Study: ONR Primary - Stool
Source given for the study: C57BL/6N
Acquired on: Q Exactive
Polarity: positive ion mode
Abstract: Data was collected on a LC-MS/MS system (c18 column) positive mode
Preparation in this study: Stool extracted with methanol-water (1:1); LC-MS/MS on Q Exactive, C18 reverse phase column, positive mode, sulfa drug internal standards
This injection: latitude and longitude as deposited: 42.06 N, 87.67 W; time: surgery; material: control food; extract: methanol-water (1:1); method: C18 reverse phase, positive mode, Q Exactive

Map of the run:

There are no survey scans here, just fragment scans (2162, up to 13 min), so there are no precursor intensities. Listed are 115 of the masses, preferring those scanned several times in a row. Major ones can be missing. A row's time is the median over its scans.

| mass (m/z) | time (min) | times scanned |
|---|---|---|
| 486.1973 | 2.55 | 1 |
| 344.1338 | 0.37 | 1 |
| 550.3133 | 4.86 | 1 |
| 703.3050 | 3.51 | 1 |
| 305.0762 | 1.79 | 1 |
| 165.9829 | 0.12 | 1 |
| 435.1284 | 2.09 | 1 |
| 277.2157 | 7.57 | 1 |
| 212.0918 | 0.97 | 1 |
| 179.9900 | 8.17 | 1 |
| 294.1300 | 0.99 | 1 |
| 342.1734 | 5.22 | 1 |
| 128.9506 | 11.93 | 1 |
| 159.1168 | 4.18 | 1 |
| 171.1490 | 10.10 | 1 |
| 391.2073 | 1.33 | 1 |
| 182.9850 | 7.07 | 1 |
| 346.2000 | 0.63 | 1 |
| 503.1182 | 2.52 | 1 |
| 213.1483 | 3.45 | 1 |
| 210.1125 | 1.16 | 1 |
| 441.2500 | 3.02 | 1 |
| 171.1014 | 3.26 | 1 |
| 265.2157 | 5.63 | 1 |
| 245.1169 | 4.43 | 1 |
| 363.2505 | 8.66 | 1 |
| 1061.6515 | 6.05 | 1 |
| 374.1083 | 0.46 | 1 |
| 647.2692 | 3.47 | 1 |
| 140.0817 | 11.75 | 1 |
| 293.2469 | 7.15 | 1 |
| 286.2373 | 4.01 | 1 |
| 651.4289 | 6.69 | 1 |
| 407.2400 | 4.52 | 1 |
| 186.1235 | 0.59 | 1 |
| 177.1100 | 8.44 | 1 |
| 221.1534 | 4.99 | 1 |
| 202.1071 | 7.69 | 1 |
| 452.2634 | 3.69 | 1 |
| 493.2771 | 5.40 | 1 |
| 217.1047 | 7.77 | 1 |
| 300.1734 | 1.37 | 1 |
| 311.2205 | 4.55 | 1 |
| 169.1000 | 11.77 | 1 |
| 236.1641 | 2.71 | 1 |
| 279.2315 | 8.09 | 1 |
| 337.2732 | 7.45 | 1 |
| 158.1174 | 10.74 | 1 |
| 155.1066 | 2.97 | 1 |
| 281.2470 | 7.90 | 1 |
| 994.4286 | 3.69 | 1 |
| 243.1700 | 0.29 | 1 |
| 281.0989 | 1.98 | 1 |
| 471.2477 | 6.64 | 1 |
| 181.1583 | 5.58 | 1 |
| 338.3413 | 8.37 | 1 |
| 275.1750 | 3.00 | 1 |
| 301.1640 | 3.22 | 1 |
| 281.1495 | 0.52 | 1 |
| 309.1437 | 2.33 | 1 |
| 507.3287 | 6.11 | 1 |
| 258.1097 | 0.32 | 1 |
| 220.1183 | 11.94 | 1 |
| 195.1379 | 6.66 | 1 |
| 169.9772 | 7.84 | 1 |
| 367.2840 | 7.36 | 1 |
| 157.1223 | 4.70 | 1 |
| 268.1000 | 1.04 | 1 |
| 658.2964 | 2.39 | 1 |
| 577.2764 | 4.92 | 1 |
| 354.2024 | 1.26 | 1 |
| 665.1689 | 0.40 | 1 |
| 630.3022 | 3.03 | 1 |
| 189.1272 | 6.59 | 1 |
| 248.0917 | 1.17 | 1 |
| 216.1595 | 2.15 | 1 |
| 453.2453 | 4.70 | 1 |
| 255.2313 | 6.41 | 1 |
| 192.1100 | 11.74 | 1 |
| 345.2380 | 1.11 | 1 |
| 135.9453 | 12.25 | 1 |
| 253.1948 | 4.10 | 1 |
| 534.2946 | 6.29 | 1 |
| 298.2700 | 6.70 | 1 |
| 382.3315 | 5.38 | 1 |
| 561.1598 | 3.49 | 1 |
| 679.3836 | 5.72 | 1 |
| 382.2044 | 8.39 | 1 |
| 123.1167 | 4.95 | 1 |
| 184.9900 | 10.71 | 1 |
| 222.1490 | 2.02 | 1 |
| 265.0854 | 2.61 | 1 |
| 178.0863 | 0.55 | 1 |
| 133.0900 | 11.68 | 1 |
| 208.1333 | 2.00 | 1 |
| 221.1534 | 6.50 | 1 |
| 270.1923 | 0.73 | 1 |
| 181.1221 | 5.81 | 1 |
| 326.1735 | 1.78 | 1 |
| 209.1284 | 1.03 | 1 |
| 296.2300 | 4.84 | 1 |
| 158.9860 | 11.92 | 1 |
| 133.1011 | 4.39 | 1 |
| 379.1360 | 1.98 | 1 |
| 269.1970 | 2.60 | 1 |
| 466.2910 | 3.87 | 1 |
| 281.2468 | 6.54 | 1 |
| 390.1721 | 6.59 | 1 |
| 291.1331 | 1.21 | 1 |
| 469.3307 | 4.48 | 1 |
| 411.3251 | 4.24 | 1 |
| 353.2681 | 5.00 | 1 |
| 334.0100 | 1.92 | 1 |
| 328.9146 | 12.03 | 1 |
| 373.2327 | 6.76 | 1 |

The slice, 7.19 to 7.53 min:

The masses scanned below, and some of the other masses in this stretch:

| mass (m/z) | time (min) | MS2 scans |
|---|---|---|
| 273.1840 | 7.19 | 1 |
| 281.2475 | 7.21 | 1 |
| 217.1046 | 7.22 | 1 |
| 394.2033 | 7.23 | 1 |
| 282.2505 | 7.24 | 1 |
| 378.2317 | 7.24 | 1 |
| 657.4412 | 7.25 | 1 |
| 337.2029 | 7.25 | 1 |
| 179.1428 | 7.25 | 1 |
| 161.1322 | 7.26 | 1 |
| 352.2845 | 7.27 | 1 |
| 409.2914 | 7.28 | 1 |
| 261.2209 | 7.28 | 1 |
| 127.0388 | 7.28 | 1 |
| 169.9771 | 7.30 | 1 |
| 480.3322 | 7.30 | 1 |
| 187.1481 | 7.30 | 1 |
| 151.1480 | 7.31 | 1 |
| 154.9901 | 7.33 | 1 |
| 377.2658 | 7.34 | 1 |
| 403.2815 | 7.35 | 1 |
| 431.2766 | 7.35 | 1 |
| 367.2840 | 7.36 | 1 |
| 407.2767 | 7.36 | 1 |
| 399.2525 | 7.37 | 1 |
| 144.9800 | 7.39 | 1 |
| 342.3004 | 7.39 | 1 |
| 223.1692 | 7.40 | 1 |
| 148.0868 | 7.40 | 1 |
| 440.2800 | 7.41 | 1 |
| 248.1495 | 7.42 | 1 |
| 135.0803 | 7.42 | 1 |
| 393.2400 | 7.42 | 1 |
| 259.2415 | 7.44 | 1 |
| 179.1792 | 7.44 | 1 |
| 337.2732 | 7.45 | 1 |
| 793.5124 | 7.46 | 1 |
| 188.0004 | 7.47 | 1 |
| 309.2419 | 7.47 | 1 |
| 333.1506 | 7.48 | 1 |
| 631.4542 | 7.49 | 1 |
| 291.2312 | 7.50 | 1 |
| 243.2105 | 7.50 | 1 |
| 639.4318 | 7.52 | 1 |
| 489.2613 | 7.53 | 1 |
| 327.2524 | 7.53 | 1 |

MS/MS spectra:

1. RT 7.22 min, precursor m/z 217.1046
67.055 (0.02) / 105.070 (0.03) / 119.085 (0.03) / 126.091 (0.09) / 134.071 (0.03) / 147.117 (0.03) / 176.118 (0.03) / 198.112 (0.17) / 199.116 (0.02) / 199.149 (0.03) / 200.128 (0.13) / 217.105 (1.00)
Likely inorganic or metal-containing ion. A better scan would help confirm this. (p = 0.78)

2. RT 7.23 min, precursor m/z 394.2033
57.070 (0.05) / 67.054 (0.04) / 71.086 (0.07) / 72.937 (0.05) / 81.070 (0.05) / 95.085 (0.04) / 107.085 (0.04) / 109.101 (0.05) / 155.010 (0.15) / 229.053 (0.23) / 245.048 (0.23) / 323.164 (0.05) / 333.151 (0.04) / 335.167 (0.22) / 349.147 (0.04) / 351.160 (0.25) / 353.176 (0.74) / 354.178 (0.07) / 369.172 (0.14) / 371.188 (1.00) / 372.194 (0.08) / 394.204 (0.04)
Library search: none. Formula: undetermined. Small ions: 109.101 C8H13+, 81.070 C6H9+, 71.086 C5H11+.

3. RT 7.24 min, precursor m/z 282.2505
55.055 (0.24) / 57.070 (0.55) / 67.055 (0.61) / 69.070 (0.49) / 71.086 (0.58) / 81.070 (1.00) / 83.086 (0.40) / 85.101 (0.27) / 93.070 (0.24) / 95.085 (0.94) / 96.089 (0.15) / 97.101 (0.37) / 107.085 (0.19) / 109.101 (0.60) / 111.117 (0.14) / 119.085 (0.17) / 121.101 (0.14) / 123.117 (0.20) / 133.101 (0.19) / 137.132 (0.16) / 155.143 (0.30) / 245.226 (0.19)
Best ion formula, uncertain: C18H33O2+. The selected precursor is its M+1 isotope peak. (p = 0.63)

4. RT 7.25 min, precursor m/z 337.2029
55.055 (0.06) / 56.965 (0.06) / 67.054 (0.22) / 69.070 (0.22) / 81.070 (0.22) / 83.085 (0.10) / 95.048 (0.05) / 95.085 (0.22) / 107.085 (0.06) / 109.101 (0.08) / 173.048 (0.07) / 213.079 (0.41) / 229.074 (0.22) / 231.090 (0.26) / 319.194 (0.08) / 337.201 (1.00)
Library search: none. Formula: undetermined. Small ions: 109.101 C8H13+, 107.085 C8H11+, 95.085 C7H11+, 83.085 C6H11+, 81.070 C6H9+, 69.070 C5H9+, 67.054 C5H7+, 55.055 C4H7+.

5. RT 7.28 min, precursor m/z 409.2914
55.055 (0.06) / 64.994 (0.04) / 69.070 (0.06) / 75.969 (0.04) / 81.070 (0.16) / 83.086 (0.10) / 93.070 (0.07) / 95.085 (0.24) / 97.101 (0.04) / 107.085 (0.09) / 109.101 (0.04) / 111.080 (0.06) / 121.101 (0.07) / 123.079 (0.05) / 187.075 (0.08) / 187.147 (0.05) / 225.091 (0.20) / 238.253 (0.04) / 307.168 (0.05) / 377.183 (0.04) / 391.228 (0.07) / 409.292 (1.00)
Tentatively the lipid MG 19:1;O (C22H42O5, [M+Na]+). This ion alone may not settle the call. (p = 0.56).
Fragment ions:
  55.055 C4H7+
  69.070 C5H9+
  81.070 C6H9+
  83.086 C6H11+
  93.070 C7H9+
  95.085 C7H11+
  97.101 C7H13+
  107.085 C8H11+
  109.101 C8H13+
  111.080 C7H11O+
  121.101 C9H13+
  409.292 C22H42NaO5+ precursor

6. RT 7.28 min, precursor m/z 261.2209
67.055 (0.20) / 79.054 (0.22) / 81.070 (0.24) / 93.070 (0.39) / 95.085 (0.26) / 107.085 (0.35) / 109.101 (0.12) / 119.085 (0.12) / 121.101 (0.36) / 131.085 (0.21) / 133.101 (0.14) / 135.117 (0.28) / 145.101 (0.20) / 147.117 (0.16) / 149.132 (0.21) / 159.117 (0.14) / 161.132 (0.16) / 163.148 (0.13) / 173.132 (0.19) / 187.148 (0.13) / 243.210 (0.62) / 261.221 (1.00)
Tentatively the lipid FA 18:3 (C18H30O2, [M+H-H2O]+). (p = 0.54).
Fragment ions:
  67.055 C5H7+ (loss of C13H22O)
  79.054 C6H7+ (loss of C12H22O)
  81.070 C6H9+ (loss of C12H20O)
  93.070 C7H9+ (loss of C11H20O)
  95.085 C7H11+ (loss of C11H18O)
  107.085 C8H11+ (loss of C10H18O)
  109.101 C8H13+ (loss of C10H16O)
  119.085 C9H11+ (loss of C9H18O)
  121.101 C9H13+ (loss of C9H16O)
  131.085 C10H11+ (loss of C8H18O)
  133.101 C10H13+ (loss of C8H16O)
  135.117 C10H15+ (loss of C8H14O)
  145.101 C11H13+ (loss of C7H16O)
  147.117 C11H15+ (loss of C7H14O)
  149.132 C11H17+ (loss of C7H12O)
  159.117 C12H15+ (loss of C6H14O)
  161.132 C12H17+ (loss of C6H12O)
  163.148 C12H19+ (loss of C6H10O)
  173.132 C13H17+ (loss of C5H12O)
  187.148 C14H19+ (loss of C4H10O)
  243.210 C18H27+ (loss of H2O)
  261.221 C18H29O+ precursor

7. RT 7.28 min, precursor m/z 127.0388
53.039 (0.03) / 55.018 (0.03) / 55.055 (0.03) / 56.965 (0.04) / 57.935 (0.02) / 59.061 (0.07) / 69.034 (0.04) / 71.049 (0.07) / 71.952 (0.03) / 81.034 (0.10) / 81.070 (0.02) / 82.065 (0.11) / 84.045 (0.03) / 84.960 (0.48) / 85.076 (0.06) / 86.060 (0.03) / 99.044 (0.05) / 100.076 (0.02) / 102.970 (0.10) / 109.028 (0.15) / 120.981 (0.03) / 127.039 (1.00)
Ion formula C6H7O3+; adduct and structure open.

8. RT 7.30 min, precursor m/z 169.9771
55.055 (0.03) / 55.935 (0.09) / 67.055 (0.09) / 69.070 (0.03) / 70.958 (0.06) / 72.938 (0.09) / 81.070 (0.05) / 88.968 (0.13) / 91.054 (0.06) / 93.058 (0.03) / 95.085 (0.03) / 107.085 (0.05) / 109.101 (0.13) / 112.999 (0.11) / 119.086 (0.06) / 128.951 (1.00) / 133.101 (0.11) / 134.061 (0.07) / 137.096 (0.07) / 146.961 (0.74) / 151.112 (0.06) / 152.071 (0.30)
Likely inorganic or metal-containing ion. (p = 0.80)

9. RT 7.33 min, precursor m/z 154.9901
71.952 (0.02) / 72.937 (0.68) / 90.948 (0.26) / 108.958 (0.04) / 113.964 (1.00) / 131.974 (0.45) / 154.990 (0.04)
Likely inorganic or metal-containing ion. (p = 0.80)

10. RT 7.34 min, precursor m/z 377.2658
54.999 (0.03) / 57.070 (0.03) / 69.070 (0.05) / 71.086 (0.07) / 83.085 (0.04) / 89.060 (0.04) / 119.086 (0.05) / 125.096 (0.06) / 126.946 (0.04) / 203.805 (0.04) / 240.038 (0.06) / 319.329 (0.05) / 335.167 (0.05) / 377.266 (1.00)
Tentatively the lipid MG 18:2 (C21H38O4, [M+Na]+). This ion alone may not settle the call. (p = 0.54).
Fragment ions:
  57.070 C4H9+
  69.070 C5H9+
  71.086 C5H11+
  83.085 C6H11+
  119.086 C9H11+
  125.096 C8H13O+
  377.266 C21H38NaO4+ precursor

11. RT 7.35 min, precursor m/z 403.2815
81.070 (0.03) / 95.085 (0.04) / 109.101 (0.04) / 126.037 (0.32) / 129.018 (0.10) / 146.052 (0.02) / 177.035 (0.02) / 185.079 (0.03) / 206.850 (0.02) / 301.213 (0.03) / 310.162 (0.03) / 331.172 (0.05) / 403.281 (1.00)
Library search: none. Formula: undetermined. Small ions: 109.101 C8H13+, 95.085 C7H11+, 81.070 C6H9+.

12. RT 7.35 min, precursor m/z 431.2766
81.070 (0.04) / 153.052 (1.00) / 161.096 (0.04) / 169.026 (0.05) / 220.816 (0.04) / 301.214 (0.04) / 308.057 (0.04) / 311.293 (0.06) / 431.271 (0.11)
Best ion formula, uncertain: C24H40NaO5+. (p = 0.75).
Fragment ions:
  81.070 C6H9+
  153.052 C6H10NaO3+
  301.214 C18H30NaO2+ (loss of C6H10O3)

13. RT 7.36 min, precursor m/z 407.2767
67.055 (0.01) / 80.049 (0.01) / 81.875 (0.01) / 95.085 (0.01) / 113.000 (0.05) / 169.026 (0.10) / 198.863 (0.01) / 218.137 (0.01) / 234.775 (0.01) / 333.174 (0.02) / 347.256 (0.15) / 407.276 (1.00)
Best ion formula, uncertain: C22H40NaO5+. A better scan would help confirm this. (p = 0.74).
Fragment ions:
  67.055 C5H7+
  95.085 C7H11+
  347.256 C20H36NaO3+ (loss of C2H4O2)
  407.276 C22H40NaO5+ precursor

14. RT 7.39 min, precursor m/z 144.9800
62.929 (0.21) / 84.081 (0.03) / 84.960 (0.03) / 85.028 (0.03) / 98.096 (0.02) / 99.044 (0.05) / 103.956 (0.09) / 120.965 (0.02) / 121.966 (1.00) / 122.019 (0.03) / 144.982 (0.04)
Likely inorganic or metal-containing ion. (p = 0.80)

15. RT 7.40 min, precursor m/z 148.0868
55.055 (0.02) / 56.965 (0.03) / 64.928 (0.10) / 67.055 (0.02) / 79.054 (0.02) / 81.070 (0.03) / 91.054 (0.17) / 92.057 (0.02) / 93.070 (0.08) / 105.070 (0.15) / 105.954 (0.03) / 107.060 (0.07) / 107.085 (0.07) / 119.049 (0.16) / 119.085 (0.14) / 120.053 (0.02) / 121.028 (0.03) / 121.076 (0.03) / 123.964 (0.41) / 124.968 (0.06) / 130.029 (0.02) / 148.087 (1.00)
Likely formula C8H9N3 ([M+H]+, ion C8H10N3+).

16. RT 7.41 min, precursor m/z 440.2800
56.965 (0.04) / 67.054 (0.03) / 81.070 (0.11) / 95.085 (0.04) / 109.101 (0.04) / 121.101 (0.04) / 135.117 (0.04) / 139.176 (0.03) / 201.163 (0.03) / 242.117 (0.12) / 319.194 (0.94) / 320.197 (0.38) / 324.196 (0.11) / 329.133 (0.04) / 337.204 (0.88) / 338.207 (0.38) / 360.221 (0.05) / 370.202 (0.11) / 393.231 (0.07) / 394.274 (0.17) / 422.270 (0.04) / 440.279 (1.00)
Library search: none. Candidate ion formulas, none certain: C27H38NO4+, score 0.89. Top candidate: [M+H]+ of C27H37NO4. If C27H38NO4+: fragments: 422.270 C27H36NO3+, 394.274 C26H36NO2+, 370.202 C22H28NO4+, 324.196 C21H26NO2+, 242.117 C15H16NO2+, 109.101 C8H13+, 95.085 C7H11+, 81.070 C6H9+. Neutral losses: CH2O2 to 394.274.

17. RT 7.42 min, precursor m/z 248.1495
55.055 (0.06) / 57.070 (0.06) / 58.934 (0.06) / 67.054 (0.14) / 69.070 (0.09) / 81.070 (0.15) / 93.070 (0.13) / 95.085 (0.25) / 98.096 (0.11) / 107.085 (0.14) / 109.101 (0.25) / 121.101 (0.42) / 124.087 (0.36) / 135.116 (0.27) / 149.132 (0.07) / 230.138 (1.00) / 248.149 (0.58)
Likely formula C11H21NO5 ([M+H]+, ion C11H22NO5+). A better scan would help confirm this. (p = 0.75).
Fragment ions:
  55.055 C4H7+ (loss of C7H15NO5)
  57.070 C4H9+ (loss of C7H13NO5)
  67.054 C5H7+ (loss of C6H15NO5)
  69.070 C5H9+ (loss of C6H13NO5)
  81.070 C6H9+ (loss of C5H13NO5)
  93.070 C7H9+
  95.085 C7H11+ (loss of C4H11NO5)
  98.096 C6H12N+ (loss of C5H10O5)
  107.085 C8H11+
  109.101 C8H13+ (loss of C3H9NO5)
  121.101 C9H13+
  135.116 C10H15+
  230.138 C11H20NO4+ (loss of H2O)
  248.149 C11H22NO5+ precursor

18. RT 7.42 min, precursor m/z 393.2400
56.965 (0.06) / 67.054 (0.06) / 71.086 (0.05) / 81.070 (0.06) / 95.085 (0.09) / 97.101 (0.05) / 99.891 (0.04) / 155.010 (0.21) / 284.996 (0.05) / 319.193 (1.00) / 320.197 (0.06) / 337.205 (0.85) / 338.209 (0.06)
Comes out with scan 10, and the two masses fit one molecule, C21H38O4, as [M+Na]+ there and [M+K]+ here. That would make the ion C21H38KO4+.

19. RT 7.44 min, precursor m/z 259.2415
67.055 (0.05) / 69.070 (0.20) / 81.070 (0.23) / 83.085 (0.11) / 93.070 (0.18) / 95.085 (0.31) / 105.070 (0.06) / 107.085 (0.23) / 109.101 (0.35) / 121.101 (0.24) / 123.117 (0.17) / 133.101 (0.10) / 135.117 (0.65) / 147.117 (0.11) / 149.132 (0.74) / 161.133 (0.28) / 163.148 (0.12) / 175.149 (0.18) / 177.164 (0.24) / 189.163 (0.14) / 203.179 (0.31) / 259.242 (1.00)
Ion formula C19H31+; adduct and structure open. (p = 1.00).
Fragment ions:
  67.055 C5H7+ (loss of C14H24)
  69.070 C5H9+ (loss of C14H22)
  81.070 C6H9+ (loss of C13H22)
  83.085 C6H11+ (loss of C13H20)
  93.070 C7H9+ (loss of C12H22)
  95.085 C7H11+ (loss of C12H20)
  105.070 C8H9+ (loss of C11H22)
  107.085 C8H11+ (loss of C11H20)
  109.101 C8H13+ (loss of C11H18)
  121.101 C9H13+ (loss of C10H18)
  123.117 C9H15+ (loss of C10H16)
  133.101 C10H13+ (loss of C9H18)
  135.117 C10H15+ (loss of C9H16)
  147.117 C11H15+ (loss of C8H16)
  149.132 C11H17+ (loss of C8H14)
  161.133 C12H17+ (loss of C7H14)
  163.148 C12H19+ (loss of C7H12)
  175.149 C13H19+ (loss of C6H12)
  177.164 C13H21+ (loss of C6H10)
  189.163 C14H21+ (loss of C5H10)
  203.179 C15H23+ (loss of C4H8)
  259.242 C19H31+ precursor

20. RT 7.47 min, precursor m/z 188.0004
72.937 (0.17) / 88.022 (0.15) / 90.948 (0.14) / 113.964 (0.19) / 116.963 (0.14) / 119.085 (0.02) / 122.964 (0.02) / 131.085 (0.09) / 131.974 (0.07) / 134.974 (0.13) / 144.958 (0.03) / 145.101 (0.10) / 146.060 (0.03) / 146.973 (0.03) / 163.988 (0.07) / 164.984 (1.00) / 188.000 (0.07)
Likely inorganic or metal-containing ion. (p = 0.80)

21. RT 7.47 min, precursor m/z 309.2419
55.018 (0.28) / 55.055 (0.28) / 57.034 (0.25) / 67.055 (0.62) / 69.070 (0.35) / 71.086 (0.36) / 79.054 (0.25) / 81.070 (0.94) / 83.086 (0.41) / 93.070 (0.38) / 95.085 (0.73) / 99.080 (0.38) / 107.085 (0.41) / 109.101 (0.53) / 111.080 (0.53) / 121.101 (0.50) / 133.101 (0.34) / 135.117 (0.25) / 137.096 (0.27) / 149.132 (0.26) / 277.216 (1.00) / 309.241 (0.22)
Tentatively the lipid FA 18:3;O methyl ester (C19H32O3, [M+H]+). (p = 0.62).
Fragment ions:
  55.018 C3H3O+
  55.055 C4H7+
  57.034 C3H5O+
  67.055 C5H7+
  69.070 C5H9+
  71.086 C5H11+
  79.054 C6H7+
  81.070 C6H9+
  83.086 C6H11+
  93.070 C7H9+
  95.085 C7H11+
  99.080 C6H11O+
  107.085 C8H11+
  109.101 C8H13+
  111.080 C7H11O+ (loss of C12H22O2)
  121.101 C9H13+ (loss of C10H20O3)
  133.101 C10H13+ (loss of C9H20O3)
  135.117 C10H15+ (loss of C9H18O3)
  137.096 C9H13O+ (loss of C10H20O2)
  149.132 C11H17+ (loss of C8H16O3)
  277.216 C18H29O2+ (loss of CH4O)
  309.241 C19H33O3+ precursor

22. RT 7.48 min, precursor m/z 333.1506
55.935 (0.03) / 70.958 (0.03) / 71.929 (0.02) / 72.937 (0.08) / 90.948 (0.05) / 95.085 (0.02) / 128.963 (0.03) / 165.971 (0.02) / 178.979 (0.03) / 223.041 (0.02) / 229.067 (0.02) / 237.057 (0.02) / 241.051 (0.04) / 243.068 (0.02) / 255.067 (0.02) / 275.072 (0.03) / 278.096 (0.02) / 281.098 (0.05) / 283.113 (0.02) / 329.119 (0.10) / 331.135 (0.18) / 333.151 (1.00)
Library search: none. Formula: undetermined. Small ions: 95.085 C7H11+.

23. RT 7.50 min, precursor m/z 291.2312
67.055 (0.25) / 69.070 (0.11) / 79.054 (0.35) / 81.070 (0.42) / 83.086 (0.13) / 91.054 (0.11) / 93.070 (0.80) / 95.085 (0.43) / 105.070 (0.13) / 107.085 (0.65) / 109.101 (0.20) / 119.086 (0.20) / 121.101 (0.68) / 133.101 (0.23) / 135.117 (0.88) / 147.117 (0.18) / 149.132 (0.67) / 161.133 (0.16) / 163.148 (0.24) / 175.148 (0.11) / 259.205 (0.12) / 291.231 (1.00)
Elutes with scan 21, and the two masses fit one molecule, C19H32O3, as [M+H]+ there and [M+H-H2O]+ here. That would make the ion C19H31O2+.
Fragment ions:
  67.055 C5H7+
  69.070 C5H9+
  79.054 C6H7+
  81.070 C6H9+
  83.086 C6H11+
  91.054 C7H7+
  93.070 C7H9+ (loss of C12H22O2)
  95.085 C7H11+ (loss of C12H20O2)
  105.070 C8H9+ (loss of C11H22O2)
  107.085 C8H11+ (loss of C11H20O2)
  109.101 C8H13+ (loss of C11H18O2)
  119.086 C9H11+ (loss of C10H20O2)
  121.101 C9H13+ (loss of C10H18O2)
  133.101 C10H13+ (loss of C9H18O2)
  135.117 C10H15+ (loss of C9H16O2)
  147.117 C11H15+ (loss of C8H16O2)
  149.132 C11H17+ (loss of C8H14O2)
  161.133 C12H17+ (loss of C7H14O2)
  163.148 C12H19+ (loss of C7H12O2)
  175.148 C13H19+ (loss of C6H12O2)
  259.205 C18H27O+ (loss of CH4O)
  291.231 C19H31O2+ precursor

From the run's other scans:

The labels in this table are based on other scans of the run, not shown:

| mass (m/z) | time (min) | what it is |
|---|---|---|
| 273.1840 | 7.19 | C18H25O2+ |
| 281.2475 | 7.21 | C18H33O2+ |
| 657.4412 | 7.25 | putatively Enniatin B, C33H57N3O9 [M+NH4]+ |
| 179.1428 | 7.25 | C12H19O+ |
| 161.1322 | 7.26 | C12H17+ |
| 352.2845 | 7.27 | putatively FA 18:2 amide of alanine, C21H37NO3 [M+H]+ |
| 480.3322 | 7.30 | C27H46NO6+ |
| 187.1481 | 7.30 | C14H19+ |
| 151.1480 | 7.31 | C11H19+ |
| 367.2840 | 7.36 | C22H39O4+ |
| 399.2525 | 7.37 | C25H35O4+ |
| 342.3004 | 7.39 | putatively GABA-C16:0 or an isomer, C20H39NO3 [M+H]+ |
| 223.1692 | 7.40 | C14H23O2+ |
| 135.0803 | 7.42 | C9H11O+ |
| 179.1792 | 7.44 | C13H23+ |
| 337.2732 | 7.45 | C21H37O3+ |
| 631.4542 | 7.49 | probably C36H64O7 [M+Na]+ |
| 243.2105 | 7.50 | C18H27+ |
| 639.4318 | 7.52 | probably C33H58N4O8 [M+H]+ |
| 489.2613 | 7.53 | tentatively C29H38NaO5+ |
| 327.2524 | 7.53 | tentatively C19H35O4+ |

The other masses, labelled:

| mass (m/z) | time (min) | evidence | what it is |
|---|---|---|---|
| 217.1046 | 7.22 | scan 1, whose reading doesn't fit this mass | no label |
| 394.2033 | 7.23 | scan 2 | no label |
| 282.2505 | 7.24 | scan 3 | perhaps an isotope peak of C18H33O2+ |
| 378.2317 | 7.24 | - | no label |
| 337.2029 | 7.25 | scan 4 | no label |
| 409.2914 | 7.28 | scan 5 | tentatively MG 19:1;O, C22H42O5 [M+Na]+ |
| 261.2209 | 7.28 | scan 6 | tentatively FA 18:3, C18H30O2 [M+H-H2O]+ |
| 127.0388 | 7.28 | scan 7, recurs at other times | probably C6H7O3+ (perhaps background, or a peak's tail) |
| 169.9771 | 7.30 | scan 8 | probably an inorganic or metal-containing ion |
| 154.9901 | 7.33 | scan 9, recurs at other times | probably an inorganic or metal-containing ion (perhaps background, or a peak's tail) |
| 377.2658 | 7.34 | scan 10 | tentatively MG 18:2, C21H38O4 [M+Na]+ |
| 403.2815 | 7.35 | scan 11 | no label |
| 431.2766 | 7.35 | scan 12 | tentatively C24H40NaO5+ |
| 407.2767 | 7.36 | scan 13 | tentatively C22H40NaO5+ |
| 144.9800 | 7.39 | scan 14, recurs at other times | probably an inorganic or metal-containing ion (perhaps background, or a peak's tail) |
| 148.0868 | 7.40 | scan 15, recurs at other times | probably C8H9N3 [M+H]+ (perhaps background, or a peak's tail) |
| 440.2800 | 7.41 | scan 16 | no label |
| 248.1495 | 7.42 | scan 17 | probably C11H21NO5 [M+H]+ |
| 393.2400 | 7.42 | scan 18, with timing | probably [M+K]+ of the molecule that gives 377.2658 (tentatively MG 18:2) |
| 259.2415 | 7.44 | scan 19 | C19H31+ |
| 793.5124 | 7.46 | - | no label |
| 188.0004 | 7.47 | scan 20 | probably an inorganic or metal-containing ion |
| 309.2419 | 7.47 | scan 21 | tentatively FA 18:3;O methyl ester, C19H32O3 [M+H]+ |
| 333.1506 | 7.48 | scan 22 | no label |
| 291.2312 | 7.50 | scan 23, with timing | probably [M+H-H2O]+ of the molecule that gives 309.2419 (tentatively FA 18:3;O methyl ester) |

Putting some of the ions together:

- At 7.34 min, 2 masses probably come from one molecule, tentatively MG 18:2 (C21H38O4): 377.2658 [M+Na]+ and 393.2400 [M+K]+.
- At 7.47 min, 2 masses probably come from one molecule, tentatively FA 18:3;O methyl ester (C19H32O3): 309.2419 [M+H]+ and 291.2312 [M+H-H2O]+.